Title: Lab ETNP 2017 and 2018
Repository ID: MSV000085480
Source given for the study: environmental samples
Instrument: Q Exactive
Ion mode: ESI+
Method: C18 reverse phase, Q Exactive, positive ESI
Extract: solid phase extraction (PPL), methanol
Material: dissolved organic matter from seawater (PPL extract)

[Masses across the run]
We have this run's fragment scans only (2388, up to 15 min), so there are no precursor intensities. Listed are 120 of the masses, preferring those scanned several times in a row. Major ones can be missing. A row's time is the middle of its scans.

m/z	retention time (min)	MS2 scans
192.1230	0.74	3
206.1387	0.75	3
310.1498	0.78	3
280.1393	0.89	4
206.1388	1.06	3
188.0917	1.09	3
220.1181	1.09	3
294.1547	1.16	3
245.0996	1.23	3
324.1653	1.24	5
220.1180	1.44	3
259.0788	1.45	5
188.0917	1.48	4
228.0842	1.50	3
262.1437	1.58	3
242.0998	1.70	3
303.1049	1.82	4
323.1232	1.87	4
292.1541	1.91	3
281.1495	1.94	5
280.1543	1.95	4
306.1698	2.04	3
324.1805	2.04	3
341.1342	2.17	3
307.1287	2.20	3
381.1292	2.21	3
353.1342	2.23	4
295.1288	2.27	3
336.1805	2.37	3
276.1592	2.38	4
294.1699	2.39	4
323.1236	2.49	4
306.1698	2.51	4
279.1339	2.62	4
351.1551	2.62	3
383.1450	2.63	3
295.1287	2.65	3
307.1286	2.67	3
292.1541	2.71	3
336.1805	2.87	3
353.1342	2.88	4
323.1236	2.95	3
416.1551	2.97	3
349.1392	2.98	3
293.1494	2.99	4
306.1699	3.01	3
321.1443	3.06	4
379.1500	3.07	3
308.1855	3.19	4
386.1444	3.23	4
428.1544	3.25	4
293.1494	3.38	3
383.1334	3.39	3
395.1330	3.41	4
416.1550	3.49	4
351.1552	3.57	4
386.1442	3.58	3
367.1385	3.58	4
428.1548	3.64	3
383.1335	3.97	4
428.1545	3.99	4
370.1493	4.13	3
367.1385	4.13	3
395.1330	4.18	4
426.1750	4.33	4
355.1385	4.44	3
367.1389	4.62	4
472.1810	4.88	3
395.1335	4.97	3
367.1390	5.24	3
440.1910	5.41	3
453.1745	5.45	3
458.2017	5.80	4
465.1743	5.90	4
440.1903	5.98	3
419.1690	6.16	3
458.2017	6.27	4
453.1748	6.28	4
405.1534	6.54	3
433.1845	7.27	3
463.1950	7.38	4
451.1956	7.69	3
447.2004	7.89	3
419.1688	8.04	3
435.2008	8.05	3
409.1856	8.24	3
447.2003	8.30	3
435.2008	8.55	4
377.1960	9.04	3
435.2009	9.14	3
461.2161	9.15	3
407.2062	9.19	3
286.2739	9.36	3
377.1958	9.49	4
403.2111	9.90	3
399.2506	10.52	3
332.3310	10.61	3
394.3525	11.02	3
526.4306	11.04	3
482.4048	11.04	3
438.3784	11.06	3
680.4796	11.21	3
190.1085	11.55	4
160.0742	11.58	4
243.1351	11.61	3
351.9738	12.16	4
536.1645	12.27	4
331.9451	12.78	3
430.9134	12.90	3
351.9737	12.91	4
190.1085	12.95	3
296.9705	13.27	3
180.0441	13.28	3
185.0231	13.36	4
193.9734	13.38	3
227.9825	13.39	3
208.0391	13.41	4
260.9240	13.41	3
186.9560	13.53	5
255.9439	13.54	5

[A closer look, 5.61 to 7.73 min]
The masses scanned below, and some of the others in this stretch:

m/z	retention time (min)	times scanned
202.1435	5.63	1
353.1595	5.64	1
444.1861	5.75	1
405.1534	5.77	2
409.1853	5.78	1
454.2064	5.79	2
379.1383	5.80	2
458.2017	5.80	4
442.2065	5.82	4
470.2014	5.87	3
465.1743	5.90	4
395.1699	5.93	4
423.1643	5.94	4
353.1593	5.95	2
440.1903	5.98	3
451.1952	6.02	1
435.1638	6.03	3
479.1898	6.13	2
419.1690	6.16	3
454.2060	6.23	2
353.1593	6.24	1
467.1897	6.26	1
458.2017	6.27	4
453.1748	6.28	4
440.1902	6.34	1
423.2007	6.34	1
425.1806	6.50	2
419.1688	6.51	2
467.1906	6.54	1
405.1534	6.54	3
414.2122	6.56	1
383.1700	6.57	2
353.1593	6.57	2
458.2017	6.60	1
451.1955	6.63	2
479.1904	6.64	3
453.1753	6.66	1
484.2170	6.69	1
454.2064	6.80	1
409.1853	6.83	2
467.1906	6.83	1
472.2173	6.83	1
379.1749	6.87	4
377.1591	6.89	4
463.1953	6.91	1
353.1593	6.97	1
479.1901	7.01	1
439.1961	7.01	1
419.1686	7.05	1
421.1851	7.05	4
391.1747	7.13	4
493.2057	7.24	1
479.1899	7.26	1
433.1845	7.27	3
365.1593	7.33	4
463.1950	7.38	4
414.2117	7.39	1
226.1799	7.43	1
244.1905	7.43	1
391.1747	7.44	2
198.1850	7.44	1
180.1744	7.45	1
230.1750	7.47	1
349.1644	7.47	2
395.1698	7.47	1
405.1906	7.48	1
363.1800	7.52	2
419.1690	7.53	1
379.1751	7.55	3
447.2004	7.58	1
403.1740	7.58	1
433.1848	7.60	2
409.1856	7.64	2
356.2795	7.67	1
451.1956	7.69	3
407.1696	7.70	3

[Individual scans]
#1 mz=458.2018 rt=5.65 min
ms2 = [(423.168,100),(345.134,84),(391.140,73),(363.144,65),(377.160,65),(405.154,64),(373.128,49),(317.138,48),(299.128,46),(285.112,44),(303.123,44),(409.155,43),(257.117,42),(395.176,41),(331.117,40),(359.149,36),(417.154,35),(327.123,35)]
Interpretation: Likely formula C21H28O10 ([M+NH4]+, ion C21H32NO10+). (p = 0.95).
Peak assignments: 299.128: C18H19O4+; 317.138: C18H21O5+; 327.123: C19H19O5+; 331.117: C18H19O6+; 345.134: C19H21O6+; 359.149: C20H23O6+; 363.144: C19H23O7+; 373.128: C20H21O7+; 377.160: C20H25O7+; 391.140: C20H23O8+; 405.154: C21H25O8+

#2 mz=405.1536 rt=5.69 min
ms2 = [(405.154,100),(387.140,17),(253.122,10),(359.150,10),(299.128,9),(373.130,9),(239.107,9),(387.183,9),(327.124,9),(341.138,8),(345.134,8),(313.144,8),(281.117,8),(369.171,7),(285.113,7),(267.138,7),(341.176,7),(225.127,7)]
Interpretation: Probably not a sample metabolite as such: calcium adduct ion, CaC15H29N2O8+. (p = 0.69)

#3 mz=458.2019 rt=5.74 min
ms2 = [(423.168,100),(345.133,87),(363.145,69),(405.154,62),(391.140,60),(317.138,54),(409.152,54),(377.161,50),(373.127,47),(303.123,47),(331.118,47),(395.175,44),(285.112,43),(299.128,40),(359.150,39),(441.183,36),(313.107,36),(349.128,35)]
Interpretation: Likely formula C21H28O10 ([M+NH4]+, ion C21H32NO10+). (p = 0.94).
Peak assignments: 299.128: C18H19O4+; 313.107: C18H17O5+; 317.138: C18H21O5+; 331.118: C18H19O6+; 345.133: C19H21O6+; 349.128: C18H21O7+; 359.150: C20H23O6+; 373.127: C20H21O7+; 391.140: C20H23O8+; 405.154: C21H25O8+

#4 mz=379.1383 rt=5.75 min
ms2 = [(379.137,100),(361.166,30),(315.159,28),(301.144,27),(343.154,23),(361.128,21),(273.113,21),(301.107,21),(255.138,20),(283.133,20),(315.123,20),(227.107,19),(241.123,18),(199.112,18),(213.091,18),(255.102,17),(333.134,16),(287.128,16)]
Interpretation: Ion formula probably C19H23O8+. (p = 0.81).
Peak assignments: 199.112: C14H15O+; 213.091: C14H13O2+; 227.107: C15H15O2+; 241.123: C16H17O2+; 255.102: C16H15O3+; 255.138: C17H19O2+; 273.113: C16H17O4+; 283.133: C18H19O3+; 287.128: C17H19O4+; 301.107: C17H17O5+; 301.144: C18H21O4+; 315.123: C18H19O5+; 333.134: C18H21O6+; 361.128: C19H21O7+; 379.137: precursor

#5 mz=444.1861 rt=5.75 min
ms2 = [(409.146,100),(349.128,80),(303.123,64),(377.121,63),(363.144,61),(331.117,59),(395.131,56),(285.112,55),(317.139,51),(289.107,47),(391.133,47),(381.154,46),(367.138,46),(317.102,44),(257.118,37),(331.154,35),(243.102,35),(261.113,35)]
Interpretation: Likely formula C20H26O10 ([M+NH4]+, ion C20H30NO10+). (p = 0.95).
Peak assignments: 243.102: C15H15O3+; 285.112: C17H17O4+; 303.123: C17H19O5+; 317.102: C17H17O6+; 317.139: C18H21O5+; 331.117: C18H19O6+; 331.154: C19H23O5+; 349.128: C18H21O7+; 363.144: C19H23O7+; 367.138: C18H23O8+; 381.154: C19H25O8+

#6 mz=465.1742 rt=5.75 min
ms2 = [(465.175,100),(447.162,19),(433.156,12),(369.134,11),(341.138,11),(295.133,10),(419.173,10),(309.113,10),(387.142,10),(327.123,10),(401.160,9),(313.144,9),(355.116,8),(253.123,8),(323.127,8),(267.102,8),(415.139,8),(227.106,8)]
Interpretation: Likely metal adduct ion. (p = 0.57)

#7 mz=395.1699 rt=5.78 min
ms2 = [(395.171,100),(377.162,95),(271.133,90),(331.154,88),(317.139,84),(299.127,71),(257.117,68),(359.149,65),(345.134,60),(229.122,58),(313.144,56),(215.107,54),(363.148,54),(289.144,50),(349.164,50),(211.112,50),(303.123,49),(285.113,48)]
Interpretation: Likely formula C20H26O8 ([M+H]+, ion C20H27O8+). (p = 0.94).
Peak assignments: 211.112: C15H15O+; 215.107: C14H15O2+; 229.122: C15H17O2+; 257.117: C16H17O3+; 271.133: C17H19O3+; 285.113: C17H17O4+; 289.144: C17H21O4+; 299.127: C18H19O4+; 303.123: C17H19O5+; 313.144: C19H21O4+; 317.139: C18H21O5+; 331.154: C19H23O5+; 345.134: C19H21O6+; 349.164: C19H25O6+; 359.149: C20H23O6+; 395.171: precursor

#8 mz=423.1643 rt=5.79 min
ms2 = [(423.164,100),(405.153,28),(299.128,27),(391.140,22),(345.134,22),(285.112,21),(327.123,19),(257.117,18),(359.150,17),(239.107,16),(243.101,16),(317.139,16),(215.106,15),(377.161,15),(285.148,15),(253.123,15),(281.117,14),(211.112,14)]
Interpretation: Likely formula C21H26O9 ([M+H]+, ion C21H27O9+). (p = 0.88).
Peak assignments: 211.112: C15H15O+; 215.106: C14H15O2+; 239.107: C16H15O2+; 243.101: C15H15O3+; 253.123: C17H17O2+; 257.117: C16H17O3+; 281.117: C18H17O3+; 285.112: C17H17O4+; 285.148: C18H21O3+; 299.128: C18H19O4+; 317.139: C18H21O5+; 327.123: C19H19O5+; 345.134: C19H21O6+; 359.150: C20H23O6+; 423.164: precursor

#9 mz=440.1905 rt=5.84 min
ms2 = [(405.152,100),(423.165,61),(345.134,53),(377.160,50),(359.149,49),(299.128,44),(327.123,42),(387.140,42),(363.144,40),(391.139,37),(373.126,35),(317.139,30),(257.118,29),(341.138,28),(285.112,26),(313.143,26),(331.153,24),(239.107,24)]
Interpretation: Ion formula C21H30NO9+; adduct and structure open. (p = 0.99).
Peak assignments: 239.107: C16H15O2+; 257.118: C16H17O3+; 299.128: C18H19O4+; 313.143: C19H21O4+; 317.139: C18H21O5+; 327.123: C19H19O5+; 331.153: C19H23O5+; 341.138: C20H21O5+; 345.134: C19H21O6+; 359.149: C20H23O6+; 363.144: C19H23O7+; 377.160: C20H25O7+; 391.139: C20H23O8+; 423.165: C21H27O9+

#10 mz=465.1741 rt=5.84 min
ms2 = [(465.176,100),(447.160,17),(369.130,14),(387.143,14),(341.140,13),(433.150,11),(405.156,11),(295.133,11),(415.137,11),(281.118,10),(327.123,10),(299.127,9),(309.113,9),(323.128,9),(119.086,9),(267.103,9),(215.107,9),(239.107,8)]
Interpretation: Likely formula C23H28O10 ([M+H]+, ion C23H29O10+). A better scan would help confirm this. (p = 0.73).
Peak assignments: 119.086: C9H11+; 215.107: C14H15O2+; 239.107: C16H15O2+; 267.103: C17H15O3+; 281.118: C18H17O3+; 295.133: C19H19O3+; 299.127: C18H19O4+; 323.128: C20H19O4+; 327.123: C19H19O5+; 387.143: C21H23O7+; 405.156: C21H25O8+; 433.150: C22H25O9+; 465.176: precursor

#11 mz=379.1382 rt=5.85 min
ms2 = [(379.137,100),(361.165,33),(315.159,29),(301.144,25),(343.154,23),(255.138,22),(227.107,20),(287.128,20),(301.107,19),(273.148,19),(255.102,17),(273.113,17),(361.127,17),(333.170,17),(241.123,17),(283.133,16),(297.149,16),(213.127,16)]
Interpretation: Ion formula probably C19H23O8+. (p = 0.81).
Peak assignments: 213.127: C15H17O+; 227.107: C15H15O2+; 241.123: C16H17O2+; 255.102: C16H15O3+; 255.138: C17H19O2+; 273.113: C16H17O4+; 273.148: C17H21O3+; 283.133: C18H19O3+; 287.128: C17H19O4+; 301.107: C17H17O5+; 301.144: C18H21O4+; 361.127: C19H21O7+; 379.137: precursor

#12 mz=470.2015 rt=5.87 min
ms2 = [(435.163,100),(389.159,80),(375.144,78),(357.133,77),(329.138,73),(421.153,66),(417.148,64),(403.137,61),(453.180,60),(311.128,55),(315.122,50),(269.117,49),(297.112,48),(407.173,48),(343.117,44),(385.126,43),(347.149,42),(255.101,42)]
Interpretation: Likely formula C22H28O10 ([M+NH4]+, ion C22H32NO10+). (p = 0.96).
Peak assignments: 255.101: C16H15O3+; 311.128: C19H19O4+; 329.138: C19H21O5+; 343.117: C19H19O6+; 347.149: C19H23O6+; 357.133: C20H21O6+; 375.144: C20H23O7+; 389.159: C21H25O7+

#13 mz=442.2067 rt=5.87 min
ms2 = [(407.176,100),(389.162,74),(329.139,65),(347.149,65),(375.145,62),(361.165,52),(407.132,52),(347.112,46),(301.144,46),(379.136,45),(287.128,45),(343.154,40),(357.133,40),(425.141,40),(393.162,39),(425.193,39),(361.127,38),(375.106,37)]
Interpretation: Likely formula C21H28O9 ([M+NH4]+, ion C21H32NO9+). A better scan would help confirm this. (p = 0.93).
Peak assignments: 301.144: C18H21O4+; 329.139: C19H21O5+; 343.154: C20H23O5+; 347.112: C18H19O7+; 347.149: C19H23O6+; 357.133: C20H21O6+; 361.127: C19H21O7+; 361.165: C20H25O6+; 375.145: C20H23O7+

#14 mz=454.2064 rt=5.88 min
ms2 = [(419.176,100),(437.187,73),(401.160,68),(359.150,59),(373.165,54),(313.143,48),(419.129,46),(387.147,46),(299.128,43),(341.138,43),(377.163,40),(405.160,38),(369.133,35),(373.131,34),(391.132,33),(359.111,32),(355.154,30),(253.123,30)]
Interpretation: Ion formula C22H32NO9+; adduct and structure open. A better scan would help confirm this.

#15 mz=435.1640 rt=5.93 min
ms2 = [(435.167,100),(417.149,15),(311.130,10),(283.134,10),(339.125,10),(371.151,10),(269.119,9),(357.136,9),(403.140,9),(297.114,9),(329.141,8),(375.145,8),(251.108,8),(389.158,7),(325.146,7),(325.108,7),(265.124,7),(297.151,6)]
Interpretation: Likely metal adduct ion. (p = 0.55)

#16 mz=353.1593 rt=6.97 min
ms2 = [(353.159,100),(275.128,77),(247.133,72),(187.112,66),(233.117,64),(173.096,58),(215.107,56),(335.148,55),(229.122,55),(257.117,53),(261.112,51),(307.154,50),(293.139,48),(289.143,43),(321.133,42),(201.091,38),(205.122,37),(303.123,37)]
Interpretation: Likely formula C18H24O7 ([M+H]+, ion C18H25O7+). (p = 0.86).
Peak assignments: 173.096: C12H13O+; 187.112: C13H15O+; 201.091: C13H13O2+; 205.122: C13H17O2+; 215.107: C14H15O2+; 229.122: C15H17O2+; 233.117: C14H17O3+; 247.133: C15H19O3+; 257.117: C16H17O3+; 261.112: C15H17O4+; 275.128: C16H19O4+; 289.143: C17H21O4+; 293.139: C16H21O5+; 303.123: C17H19O5+; 307.154: C17H23O5+; 321.133: C17H21O6+; 335.148: C18H23O6+; 353.159: precursor

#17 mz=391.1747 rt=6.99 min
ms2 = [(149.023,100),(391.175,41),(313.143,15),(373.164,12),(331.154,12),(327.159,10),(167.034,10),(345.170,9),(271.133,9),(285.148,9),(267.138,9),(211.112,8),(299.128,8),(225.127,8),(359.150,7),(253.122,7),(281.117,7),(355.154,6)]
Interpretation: Ion formula C21H27O7+; adduct and structure open. (p = 1.00).
Peak assignments: 149.023: C8H5O3+; 167.034: C8H7O4+; 211.112: C15H15O+; 225.127: C16H17O+; 253.122: C17H17O2+; 267.138: C18H19O2+; 271.133: C17H19O3+; 281.117: C18H17O3+; 285.148: C18H21O3+; 299.128: C18H19O4+; 313.143: C19H21O4+; 327.159: C20H23O4+; 331.154: C19H23O5+; 345.170: C20H25O5+; 355.154: C21H23O5+; 359.150: C20H23O6+; 373.164: C21H25O6+; 391.175: precursor

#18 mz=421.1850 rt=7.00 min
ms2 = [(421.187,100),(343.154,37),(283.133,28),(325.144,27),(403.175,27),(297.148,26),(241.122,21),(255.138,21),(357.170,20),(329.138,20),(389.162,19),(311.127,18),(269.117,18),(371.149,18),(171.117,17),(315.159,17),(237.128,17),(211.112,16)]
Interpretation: Likely formula C22H28O8 ([M+H]+, ion C22H29O8+). (p = 0.87).
Peak assignments: 171.117: C13H15+; 211.112: C15H15O+; 237.128: C17H17O+; 241.122: C16H17O2+; 255.138: C17H19O2+; 269.117: C17H17O3+; 283.133: C18H19O3+; 297.148: C19H21O3+; 311.127: C19H19O4+; 315.159: C19H23O4+; 325.144: C20H21O4+; 329.138: C19H21O5+; 343.154: C20H23O5+; 357.170: C21H25O5+; 371.149: C21H23O6+; 403.175: C22H27O7+; 421.187: precursor

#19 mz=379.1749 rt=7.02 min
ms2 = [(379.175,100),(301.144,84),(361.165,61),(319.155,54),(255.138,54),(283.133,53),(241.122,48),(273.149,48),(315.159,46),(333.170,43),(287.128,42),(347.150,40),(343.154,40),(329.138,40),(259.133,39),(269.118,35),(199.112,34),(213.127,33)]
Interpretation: Ion formula C20H27O7+; adduct and structure open. (p = 1.00).
Peak assignments: 199.112: C14H15O+; 213.127: C15H17O+; 241.122: C16H17O2+; 255.138: C17H19O2+; 259.133: C16H19O3+; 269.118: C17H17O3+; 273.149: C17H21O3+; 283.133: C18H19O3+; 287.128: C17H19O4+; 301.144: C18H21O4+; 315.159: C19H23O4+; 319.155: C18H23O5+; 329.138: C19H21O5+; 333.170: C19H25O5+; 343.154: C20H23O5+; 361.165: C20H25O6+; 379.175: precursor

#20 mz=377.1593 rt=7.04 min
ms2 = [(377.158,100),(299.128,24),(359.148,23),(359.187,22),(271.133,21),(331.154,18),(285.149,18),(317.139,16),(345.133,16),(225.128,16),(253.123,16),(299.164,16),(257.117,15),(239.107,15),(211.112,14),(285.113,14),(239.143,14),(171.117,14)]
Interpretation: Ion formula C20H25O7+; adduct and structure open. Possibly formed in the source. (p = 1.00).
Peak assignments: 171.117: C13H15+; 211.112: C15H15O+; 225.128: C16H17O+; 239.107: C16H15O2+; 239.143: C17H19O+; 257.117: C16H17O3+; 271.133: C17H19O3+; 285.113: C17H17O4+; 285.149: C18H21O3+; 299.128: C18H19O4+; 299.164: C19H23O3+; 317.139: C18H21O5+; 331.154: C19H23O5+; 345.133: C19H21O6+; 359.148: C20H23O6+; 377.158: precursor

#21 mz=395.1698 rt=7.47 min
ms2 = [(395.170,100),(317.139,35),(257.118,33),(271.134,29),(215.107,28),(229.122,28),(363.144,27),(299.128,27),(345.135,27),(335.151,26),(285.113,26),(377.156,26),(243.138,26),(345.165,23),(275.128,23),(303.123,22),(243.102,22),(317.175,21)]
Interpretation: Likely formula C20H26O8 ([M+H]+, ion C20H27O8+). (p = 0.94).
Peak assignments: 215.107: C14H15O2+; 229.122: C15H17O2+; 243.102: C15H15O3+; 243.138: C16H19O2+; 257.118: C16H17O3+; 271.134: C17H19O3+; 275.128: C16H19O4+; 285.113: C17H17O4+; 299.128: C18H19O4+; 303.123: C17H19O5+; 317.139: C18H21O5+; 317.175: C19H25O4+; 363.144: C19H23O7+; 395.170: precursor

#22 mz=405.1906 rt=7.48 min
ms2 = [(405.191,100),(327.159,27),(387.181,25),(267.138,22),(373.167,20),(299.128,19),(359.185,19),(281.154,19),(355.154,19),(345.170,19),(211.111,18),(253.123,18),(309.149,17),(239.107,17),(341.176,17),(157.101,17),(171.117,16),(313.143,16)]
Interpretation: Ion formula C22H29O7+; adduct and structure open. (p = 1.00).
Peak assignments: 157.101: C12H13+; 171.117: C13H15+; 211.111: C15H15O+; 239.107: C16H15O2+; 253.123: C17H17O2+; 267.138: C18H19O2+; 281.154: C19H21O2+; 299.128: C18H19O4+; 309.149: C20H21O3+; 313.143: C19H21O4+; 327.159: C20H23O4+; 341.176: C21H25O4+; 345.170: C20H25O5+; 355.154: C21H23O5+; 359.185: C21H27O5+; 387.181: C22H27O6+; 405.191: precursor

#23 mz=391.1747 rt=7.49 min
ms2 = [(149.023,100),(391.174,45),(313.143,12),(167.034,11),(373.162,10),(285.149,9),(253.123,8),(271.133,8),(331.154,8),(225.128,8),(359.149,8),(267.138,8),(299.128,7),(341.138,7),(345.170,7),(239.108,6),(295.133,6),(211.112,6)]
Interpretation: Ion formula C21H27O7+; adduct and structure open. (p = 1.00).
Peak assignments: 149.023: C8H5O3+; 167.034: C8H7O4+; 211.112: C15H15O+; 225.128: C16H17O+; 253.123: C17H17O2+; 267.138: C18H19O2+; 271.133: C17H19O3+; 285.149: C18H21O3+; 295.133: C19H19O3+; 299.128: C18H19O4+; 313.143: C19H21O4+; 331.154: C19H23O5+; 341.138: C20H21O5+; 345.170: C20H25O5+; 359.149: C20H23O6+; 391.174: precursor

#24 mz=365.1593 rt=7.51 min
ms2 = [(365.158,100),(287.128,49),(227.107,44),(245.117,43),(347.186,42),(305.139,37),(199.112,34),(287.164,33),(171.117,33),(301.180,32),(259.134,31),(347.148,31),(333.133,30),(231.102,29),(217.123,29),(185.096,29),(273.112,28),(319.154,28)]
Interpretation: Likely formula C19H24O7 ([M+H]+, ion C19H25O7+). (p = 0.89).
Peak assignments: 171.117: C13H15+; 185.096: C13H13O+; 199.112: C14H15O+; 217.123: C14H17O2+; 227.107: C15H15O2+; 231.102: C14H15O3+; 245.117: C15H17O3+; 273.112: C16H17O4+; 287.128: C17H19O4+; 287.164: C18H23O3+; 305.139: C17H21O5+; 319.154: C18H23O5+; 333.133: C18H21O6+; 347.148: C19H23O6+; 365.158: precursor

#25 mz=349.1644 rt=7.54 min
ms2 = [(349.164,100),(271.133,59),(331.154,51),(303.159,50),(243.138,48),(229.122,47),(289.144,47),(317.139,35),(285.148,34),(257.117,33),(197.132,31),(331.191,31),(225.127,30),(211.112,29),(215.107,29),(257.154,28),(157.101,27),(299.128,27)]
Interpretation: Ion formula C19H25O6+; adduct and structure open. (p = 1.00).
Peak assignments: 157.101: C12H13+; 197.132: C15H17+; 211.112: C15H15O+; 215.107: C14H15O2+; 225.127: C16H17O+; 229.122: C15H17O2+; 243.138: C16H19O2+; 257.117: C16H17O3+; 257.154: C17H21O2+; 271.133: C17H19O3+; 285.148: C18H21O3+; 289.144: C17H21O4+; 299.128: C18H19O4+; 303.159: C18H23O4+; 317.139: C18H21O5+; 331.154: C19H23O5+; 349.164: precursor

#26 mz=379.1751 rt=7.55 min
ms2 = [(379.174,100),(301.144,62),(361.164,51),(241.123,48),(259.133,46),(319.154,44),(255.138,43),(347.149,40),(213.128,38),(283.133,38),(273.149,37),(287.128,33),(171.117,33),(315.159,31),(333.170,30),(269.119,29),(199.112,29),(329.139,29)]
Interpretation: Likely formula C20H26O7 ([M+H]+, ion C20H27O7+). (p = 0.91).
Peak assignments: 171.117: C13H15+; 199.112: C14H15O+; 213.128: C15H17O+; 241.123: C16H17O2+; 255.138: C17H19O2+; 259.133: C16H19O3+; 273.149: C17H21O3+; 283.133: C18H19O3+; 287.128: C17H19O4+; 301.144: C18H21O4+; 315.159: C19H23O4+; 319.154: C18H23O5+; 329.139: C19H21O5+; 333.170: C19H25O5+; 347.149: C19H23O6+; 361.164: C20H25O6+; 379.174: precursor

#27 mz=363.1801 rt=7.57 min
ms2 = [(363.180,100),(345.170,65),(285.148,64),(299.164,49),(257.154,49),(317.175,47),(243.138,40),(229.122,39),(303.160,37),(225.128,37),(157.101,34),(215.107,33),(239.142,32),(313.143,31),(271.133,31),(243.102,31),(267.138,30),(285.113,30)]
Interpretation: Ion formula C20H27O6+; adduct and structure open. (p = 1.00).
Peak assignments: 157.101: C12H13+; 215.107: C14H15O2+; 225.128: C16H17O+; 229.122: C15H17O2+; 239.142: C17H19O+; 243.102: C15H15O3+; 243.138: C16H19O2+; 257.154: C17H21O2+; 267.138: C18H19O2+; 271.133: C17H19O3+; 285.113: C17H17O4+; 285.148: C18H21O3+; 299.164: C19H23O3+; 303.160: C18H23O4+; 313.143: C19H21O4+; 317.175: C19H25O4+; 345.170: C20H25O5+; 363.180: precursor

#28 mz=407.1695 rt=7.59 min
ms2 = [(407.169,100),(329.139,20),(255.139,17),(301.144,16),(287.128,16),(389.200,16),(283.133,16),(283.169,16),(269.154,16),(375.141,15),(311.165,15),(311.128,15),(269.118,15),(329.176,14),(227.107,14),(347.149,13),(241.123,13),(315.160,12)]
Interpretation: Likely formula C21H26O8 ([M+H]+, ion C21H27O8+). (p = 0.84).
Peak assignments: 227.107: C15H15O2+; 241.123: C16H17O2+; 255.139: C17H19O2+; 269.118: C17H17O3+; 269.154: C18H21O2+; 283.133: C18H19O3+; 283.169: C19H23O2+; 287.128: C17H19O4+; 301.144: C18H21O4+; 311.128: C19H19O4+; 311.165: C20H23O3+; 315.160: C19H23O4+; 329.139: C19H21O5+; 347.149: C19H23O6+; 407.169: precursor

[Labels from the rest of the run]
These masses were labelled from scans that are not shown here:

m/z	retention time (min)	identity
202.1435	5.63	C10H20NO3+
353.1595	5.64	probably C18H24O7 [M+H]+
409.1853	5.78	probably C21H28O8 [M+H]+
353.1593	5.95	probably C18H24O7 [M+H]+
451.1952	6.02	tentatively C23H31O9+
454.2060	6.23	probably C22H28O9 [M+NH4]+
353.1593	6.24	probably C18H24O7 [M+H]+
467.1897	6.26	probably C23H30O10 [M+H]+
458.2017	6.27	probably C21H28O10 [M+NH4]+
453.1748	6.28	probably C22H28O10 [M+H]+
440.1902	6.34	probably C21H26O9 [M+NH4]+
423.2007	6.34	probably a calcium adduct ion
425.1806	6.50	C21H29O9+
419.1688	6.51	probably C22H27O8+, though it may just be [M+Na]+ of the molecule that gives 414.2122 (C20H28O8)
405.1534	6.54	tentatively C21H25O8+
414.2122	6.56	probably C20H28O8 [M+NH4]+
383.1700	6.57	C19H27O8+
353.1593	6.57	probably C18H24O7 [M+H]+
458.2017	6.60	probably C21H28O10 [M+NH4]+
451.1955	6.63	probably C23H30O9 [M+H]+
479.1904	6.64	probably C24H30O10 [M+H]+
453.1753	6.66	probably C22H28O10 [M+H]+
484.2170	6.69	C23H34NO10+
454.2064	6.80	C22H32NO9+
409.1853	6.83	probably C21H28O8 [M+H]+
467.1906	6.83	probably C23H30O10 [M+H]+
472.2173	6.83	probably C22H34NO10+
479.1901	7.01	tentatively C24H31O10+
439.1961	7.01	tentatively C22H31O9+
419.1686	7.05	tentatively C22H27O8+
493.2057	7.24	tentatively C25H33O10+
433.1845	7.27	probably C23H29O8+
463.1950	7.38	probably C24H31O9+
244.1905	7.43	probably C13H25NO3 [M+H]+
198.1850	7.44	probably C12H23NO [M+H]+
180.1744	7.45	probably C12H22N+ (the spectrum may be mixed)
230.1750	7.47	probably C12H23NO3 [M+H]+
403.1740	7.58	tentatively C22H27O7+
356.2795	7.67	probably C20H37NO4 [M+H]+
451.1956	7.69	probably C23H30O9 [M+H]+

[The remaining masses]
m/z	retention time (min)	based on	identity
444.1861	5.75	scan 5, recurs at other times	probably C20H26O10 [M+NH4]+ (perhaps background, or a peak's tail)
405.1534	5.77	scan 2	probably a calcium adduct ion
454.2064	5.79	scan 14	probably C22H32NO9+
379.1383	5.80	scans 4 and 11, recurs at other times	tentatively C19H23O8+ (perhaps background, or a peak's tail)
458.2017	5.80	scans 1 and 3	probably C21H28O10 [M+NH4]+
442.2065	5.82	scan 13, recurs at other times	probably C21H28O9 [M+NH4]+ (perhaps background, or a peak's tail)
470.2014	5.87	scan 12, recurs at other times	probably C22H28O10 [M+NH4]+ (perhaps background, or a peak's tail)
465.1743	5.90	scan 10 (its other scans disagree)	probably C23H28O10 [M+H]+
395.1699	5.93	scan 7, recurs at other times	probably C20H26O8 [M+H]+ (perhaps background, or a peak's tail)
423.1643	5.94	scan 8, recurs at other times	probably C21H26O9 [M+H]+ (perhaps background, or a peak's tail)
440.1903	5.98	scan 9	C21H30NO9+
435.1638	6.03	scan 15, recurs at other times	probably a metal adduct ion (perhaps background, or a peak's tail)
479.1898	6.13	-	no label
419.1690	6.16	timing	probably [M+H-H2O]+ of the molecule that gives 454.2060 (C22H28O9)
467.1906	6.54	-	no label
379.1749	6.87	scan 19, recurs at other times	C20H27O7+ (perhaps background, or a peak's tail)
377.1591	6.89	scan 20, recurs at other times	C20H25O7+ (perhaps background, or a peak's tail)
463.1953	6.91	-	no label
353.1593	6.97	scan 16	probably C18H24O7 [M+H]+
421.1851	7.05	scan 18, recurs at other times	probably C22H28O8 [M+H]+ (perhaps background, or a peak's tail)
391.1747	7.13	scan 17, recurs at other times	C21H27O7+ (perhaps background, or a peak's tail)
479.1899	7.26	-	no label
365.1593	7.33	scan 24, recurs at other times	probably C19H24O7 [M+H]+ (perhaps background, or a peak's tail)
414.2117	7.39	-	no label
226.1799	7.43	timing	probably [M+H-H2O]+ of the molecule that gives 244.1905 (C13H25NO3)
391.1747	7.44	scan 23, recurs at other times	C21H27O7+ (perhaps background, or a peak's tail)
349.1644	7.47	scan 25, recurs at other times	C19H25O6+ (perhaps background, or a peak's tail)
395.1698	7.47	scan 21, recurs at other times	probably C20H26O8 [M+H]+ (perhaps background, or a peak's tail)
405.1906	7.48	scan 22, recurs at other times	C22H29O7+ (perhaps background, or a peak's tail)
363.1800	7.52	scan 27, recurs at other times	C20H27O6+ (perhaps background, or a peak's tail)
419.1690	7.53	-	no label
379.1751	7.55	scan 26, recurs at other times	probably C20H26O7 [M+H]+ (perhaps background, or a peak's tail)
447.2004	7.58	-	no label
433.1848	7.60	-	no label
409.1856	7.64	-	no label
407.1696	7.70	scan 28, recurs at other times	probably C21H26O8 [M+H]+ (perhaps background, or a peak's tail)

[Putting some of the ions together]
- At 6.23 min, 2 masses probably come from one molecule, C22H28O9: 454.2060 [M+NH4]+ and 419.1690 [M+H-H2O]+.
- At 7.43 min, 2 masses probably come from one molecule, C13H25NO3: 244.1905 [M+H]+ and 226.1799 [M+H-H2O]+.